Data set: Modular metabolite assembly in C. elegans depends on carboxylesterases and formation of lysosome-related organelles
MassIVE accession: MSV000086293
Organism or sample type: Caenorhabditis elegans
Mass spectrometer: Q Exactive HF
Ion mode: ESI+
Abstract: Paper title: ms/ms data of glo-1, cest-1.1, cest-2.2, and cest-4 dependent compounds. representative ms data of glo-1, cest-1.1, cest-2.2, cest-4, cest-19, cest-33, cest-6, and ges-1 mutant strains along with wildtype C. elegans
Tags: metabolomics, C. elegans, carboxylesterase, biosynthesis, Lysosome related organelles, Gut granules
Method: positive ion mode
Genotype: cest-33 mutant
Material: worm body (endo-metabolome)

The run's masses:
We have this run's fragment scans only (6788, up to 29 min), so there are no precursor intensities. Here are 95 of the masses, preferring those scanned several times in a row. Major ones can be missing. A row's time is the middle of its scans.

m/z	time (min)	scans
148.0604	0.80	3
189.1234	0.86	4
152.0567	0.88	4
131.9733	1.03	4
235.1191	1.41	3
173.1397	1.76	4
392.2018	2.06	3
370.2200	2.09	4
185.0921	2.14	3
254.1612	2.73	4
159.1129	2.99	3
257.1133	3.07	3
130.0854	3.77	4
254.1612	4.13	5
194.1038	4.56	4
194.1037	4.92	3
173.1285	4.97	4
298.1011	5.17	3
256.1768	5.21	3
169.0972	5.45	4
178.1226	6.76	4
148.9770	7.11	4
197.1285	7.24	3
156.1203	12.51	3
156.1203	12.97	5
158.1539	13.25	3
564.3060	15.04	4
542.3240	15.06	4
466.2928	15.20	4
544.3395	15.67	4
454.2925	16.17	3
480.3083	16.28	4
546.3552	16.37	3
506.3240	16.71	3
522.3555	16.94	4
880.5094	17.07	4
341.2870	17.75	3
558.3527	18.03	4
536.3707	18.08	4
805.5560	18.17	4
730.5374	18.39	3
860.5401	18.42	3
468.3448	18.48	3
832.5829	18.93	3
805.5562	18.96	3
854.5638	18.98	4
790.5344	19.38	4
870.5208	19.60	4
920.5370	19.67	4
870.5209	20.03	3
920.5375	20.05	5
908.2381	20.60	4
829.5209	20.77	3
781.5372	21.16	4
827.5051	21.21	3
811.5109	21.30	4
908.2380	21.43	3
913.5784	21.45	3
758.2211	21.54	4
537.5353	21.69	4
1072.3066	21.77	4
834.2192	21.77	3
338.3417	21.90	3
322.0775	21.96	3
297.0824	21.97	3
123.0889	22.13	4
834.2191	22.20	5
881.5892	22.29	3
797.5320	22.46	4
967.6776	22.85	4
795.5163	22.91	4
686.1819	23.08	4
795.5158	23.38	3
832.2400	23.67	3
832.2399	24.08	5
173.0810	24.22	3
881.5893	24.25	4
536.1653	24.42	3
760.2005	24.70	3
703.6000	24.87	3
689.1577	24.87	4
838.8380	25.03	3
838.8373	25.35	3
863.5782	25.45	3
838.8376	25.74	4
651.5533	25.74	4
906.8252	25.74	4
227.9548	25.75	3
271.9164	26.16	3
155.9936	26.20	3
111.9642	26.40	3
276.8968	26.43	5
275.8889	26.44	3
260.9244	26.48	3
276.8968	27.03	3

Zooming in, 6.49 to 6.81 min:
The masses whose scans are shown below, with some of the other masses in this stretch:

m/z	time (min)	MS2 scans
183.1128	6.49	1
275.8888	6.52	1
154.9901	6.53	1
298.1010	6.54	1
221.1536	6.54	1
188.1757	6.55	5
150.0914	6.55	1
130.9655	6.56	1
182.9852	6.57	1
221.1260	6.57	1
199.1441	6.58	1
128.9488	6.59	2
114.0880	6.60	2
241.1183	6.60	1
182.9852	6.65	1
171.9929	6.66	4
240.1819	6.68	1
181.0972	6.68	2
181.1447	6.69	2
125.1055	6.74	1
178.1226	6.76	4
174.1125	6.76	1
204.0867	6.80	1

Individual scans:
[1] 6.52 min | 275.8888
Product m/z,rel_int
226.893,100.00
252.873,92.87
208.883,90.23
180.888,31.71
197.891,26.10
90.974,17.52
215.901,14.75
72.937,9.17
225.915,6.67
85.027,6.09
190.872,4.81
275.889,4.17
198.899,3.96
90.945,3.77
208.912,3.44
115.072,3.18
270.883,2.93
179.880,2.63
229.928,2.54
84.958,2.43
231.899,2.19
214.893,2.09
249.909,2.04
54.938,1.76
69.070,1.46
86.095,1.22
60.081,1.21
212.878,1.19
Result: Reads as inorganic or metal-containing ion. Estimated probability 0.80.

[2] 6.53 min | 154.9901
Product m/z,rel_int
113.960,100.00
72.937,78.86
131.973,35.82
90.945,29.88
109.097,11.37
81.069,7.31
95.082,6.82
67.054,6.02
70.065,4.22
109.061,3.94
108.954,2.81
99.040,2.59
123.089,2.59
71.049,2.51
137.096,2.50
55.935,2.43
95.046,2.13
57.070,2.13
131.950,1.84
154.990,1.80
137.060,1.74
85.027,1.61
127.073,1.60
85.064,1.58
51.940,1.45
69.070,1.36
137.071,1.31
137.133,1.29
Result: Reads as inorganic or metal-containing ion. Estimated probability 0.80.

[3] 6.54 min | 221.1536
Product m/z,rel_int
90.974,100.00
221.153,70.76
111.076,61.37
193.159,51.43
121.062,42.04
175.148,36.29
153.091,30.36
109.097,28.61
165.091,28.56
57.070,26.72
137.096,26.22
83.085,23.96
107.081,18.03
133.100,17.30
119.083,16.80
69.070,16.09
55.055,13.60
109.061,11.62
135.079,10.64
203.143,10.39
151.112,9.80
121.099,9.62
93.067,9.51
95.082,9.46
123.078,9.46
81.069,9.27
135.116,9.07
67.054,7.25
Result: Best ion formula, uncertain: C14H21O2+. Another ion of the same compound would help confirm this.

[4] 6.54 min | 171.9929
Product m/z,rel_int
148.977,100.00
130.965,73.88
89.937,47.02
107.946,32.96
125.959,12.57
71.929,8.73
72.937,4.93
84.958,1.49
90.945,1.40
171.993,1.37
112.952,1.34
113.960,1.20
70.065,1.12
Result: Reads as inorganic or metal-containing ion. Estimated probability 0.80.

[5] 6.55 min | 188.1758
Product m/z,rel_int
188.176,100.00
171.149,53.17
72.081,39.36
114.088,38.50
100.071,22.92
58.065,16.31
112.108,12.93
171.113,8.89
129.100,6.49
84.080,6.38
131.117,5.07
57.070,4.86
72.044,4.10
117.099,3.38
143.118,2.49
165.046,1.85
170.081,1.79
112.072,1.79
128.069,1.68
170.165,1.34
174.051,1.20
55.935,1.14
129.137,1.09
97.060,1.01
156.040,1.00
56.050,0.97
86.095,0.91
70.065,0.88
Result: Composition C9H22N3O+; not identified further. A better scan would help confirm this.

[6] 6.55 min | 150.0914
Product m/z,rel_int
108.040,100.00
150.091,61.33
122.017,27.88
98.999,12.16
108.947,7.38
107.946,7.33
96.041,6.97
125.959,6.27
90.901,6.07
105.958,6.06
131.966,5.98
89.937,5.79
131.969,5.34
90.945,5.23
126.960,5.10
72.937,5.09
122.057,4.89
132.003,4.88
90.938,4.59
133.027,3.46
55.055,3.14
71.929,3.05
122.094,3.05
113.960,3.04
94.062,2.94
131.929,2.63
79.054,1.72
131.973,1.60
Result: Best ion formula, uncertain: C9H12NO+. Much of the strong signal is not assigned to this ion.

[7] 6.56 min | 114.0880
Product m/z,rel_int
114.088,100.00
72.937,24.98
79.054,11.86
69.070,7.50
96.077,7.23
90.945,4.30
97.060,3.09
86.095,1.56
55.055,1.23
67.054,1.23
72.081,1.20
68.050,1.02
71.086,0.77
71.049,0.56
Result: Neutral losses: NH3 to 97.060, H2O to 96.077. Formula: undetermined. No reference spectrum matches.

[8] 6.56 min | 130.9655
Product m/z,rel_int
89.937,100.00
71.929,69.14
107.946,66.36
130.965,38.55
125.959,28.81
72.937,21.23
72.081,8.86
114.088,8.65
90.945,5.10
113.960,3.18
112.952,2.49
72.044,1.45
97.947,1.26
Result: Reads as inorganic or metal-containing ion. Estimated probability 0.80.

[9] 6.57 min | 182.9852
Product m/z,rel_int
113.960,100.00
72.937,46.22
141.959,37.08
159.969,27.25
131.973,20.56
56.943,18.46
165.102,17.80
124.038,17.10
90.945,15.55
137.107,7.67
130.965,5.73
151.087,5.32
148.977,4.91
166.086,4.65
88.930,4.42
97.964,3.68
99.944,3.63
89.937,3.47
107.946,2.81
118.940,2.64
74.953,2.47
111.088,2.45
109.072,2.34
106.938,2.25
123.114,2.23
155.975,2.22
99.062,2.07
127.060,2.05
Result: Reads as inorganic or metal-containing ion. Estimated probability 0.80.

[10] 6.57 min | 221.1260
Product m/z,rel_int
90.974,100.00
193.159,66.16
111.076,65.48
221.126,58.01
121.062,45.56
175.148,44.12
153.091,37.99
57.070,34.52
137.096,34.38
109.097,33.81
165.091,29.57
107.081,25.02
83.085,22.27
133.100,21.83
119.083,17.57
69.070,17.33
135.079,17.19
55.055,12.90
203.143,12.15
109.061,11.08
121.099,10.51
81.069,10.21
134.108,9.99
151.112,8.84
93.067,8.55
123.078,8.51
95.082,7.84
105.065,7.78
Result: Composition C10H18N2NaO2+; not identified further. Another ion of the same compound would help confirm this. Estimated probability 0.96.
Peaks: 55.055 = C4H7+ | 57.070 = C4H9+ | 69.070 = C5H9+ | 81.069 = C6H9+ | 83.085 = C6H11+ | 105.065 = C3H9N2O2+ | 107.081 = C3H11N2O2+ | 109.061 = C5H10NaO+ | 111.076 = C5H12NaO+ | 121.062 = C6H10NaO+ | 123.078 = C6H12NaO+ (C4H6N2O lost) | 133.100 = C10H13+ | 135.079 = C9H11O+ | 137.096 = C9H13O+ (CH5N2NaO lost) | 151.112 = C10H15O+ (H3N2NaO lost) | 221.126 = precursor

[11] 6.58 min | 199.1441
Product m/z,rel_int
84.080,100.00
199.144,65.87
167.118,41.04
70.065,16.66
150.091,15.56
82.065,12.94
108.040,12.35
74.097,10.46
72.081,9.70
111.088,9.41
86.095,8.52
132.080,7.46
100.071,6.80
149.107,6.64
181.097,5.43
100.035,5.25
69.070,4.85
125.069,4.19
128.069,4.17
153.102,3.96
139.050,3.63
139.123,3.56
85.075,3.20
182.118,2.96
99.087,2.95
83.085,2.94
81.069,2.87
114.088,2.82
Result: Composition C10H19N2O2+; not identified further. Estimated probability 0.98.
Peaks: 69.070 = C5H9+ | 70.065 = C4H8N+ | 72.081 = C4H10N+ | 74.097 = C4H12N+ | 82.065 = C5H8N+ | 84.080 = C5H10N+ | 86.095 = C5H12N+ | 132.080 = C9H10N+ | 199.144 = precursor

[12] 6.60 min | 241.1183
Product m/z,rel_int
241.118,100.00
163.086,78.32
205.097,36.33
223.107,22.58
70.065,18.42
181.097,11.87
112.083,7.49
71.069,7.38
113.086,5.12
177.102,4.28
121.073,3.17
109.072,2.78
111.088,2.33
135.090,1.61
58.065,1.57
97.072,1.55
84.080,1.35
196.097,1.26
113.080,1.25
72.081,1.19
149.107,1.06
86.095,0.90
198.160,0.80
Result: Best ion formula, uncertain: C11H17N2O4+. Another ion of the same compound would help confirm this. Estimated probability 0.82.
Peaks: 70.065 = C4H8N+ | 163.086 = C9H11N2O+ (C2H6O3 lost) | 241.118 = precursor

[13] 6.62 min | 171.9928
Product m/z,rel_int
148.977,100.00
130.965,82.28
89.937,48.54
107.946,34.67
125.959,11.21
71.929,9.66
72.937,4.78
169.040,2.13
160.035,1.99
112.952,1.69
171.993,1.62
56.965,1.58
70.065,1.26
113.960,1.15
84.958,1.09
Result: Reads as inorganic or metal-containing ion. Estimated probability 0.80.

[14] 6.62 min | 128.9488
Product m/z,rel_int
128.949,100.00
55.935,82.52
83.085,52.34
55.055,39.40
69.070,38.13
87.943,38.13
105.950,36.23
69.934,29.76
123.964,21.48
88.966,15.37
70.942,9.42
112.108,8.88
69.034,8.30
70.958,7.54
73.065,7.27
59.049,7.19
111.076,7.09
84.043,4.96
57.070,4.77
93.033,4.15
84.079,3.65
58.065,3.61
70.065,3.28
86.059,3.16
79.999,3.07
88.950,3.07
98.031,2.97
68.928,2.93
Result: Formula: undetermined. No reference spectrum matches.

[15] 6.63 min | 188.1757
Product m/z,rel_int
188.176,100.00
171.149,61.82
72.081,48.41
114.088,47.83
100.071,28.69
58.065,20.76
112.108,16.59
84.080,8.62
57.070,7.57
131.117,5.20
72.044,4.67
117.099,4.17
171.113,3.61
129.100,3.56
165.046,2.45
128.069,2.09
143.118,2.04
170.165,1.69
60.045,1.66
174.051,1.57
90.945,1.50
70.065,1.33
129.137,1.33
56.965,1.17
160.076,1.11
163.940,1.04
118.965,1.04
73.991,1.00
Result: Best ion formula, uncertain: C9H22N3O+. Another ion of the same compound would help confirm this.

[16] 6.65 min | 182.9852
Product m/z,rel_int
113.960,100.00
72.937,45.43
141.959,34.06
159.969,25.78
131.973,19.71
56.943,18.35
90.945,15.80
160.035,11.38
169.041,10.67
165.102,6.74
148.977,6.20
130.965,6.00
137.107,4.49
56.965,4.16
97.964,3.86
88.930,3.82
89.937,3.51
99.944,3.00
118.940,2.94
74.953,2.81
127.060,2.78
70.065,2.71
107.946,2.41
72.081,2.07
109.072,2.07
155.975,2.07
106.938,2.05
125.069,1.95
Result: Reads as inorganic or metal-containing ion. Estimated probability 0.80.

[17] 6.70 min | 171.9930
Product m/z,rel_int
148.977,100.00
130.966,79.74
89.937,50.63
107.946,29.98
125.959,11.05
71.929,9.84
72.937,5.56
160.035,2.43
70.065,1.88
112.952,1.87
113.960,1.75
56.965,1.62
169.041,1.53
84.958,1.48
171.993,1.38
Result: Reads as inorganic or metal-containing ion. Estimated probability 0.80.

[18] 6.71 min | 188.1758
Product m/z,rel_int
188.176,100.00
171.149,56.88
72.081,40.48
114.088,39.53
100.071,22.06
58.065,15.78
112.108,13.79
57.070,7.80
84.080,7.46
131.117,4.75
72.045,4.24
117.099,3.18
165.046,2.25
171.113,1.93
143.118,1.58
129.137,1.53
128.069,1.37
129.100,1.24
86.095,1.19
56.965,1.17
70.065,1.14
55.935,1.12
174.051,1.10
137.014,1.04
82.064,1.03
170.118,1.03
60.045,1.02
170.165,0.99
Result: Best ion formula, uncertain: C9H22N3O+. Another ion of the same compound would help confirm this.

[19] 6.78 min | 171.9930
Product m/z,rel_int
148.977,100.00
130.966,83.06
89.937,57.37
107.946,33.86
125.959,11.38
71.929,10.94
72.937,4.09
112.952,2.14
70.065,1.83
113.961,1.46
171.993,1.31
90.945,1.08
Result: Reads as inorganic or metal-containing ion. Estimated probability 0.80.

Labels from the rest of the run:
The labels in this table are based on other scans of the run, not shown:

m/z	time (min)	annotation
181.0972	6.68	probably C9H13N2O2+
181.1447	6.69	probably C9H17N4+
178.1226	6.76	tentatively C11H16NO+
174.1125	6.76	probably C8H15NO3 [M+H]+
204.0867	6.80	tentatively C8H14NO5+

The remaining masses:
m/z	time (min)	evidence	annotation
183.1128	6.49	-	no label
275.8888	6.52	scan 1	probably an inorganic or metal-containing ion
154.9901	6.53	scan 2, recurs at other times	probably an inorganic or metal-containing ion (perhaps background, or a peak's tail)
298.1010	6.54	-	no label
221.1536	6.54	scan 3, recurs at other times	tentatively C14H21O2+ (perhaps background, or a peak's tail)
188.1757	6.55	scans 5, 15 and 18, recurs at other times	probably C9H22N3O+ (perhaps background, or a peak's tail)
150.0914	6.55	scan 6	tentatively C9H12NO+ (the spectrum may be mixed)
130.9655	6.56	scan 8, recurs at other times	probably an inorganic or metal-containing ion (perhaps background, or a peak's tail)
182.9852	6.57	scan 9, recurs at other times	probably an inorganic or metal-containing ion (perhaps background, or a peak's tail)
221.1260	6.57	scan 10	probably C10H18N2NaO2+
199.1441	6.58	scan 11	C10H19N2O2+
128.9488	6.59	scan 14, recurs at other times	no label (perhaps background, or a peak's tail)
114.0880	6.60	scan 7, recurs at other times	no label (perhaps background, or a peak's tail)
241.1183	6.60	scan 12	tentatively C11H17N2O4+
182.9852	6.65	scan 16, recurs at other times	probably an inorganic or metal-containing ion (perhaps background, or a peak's tail)
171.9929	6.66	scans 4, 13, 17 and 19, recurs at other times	probably an inorganic or metal-containing ion (perhaps background, or a peak's tail)
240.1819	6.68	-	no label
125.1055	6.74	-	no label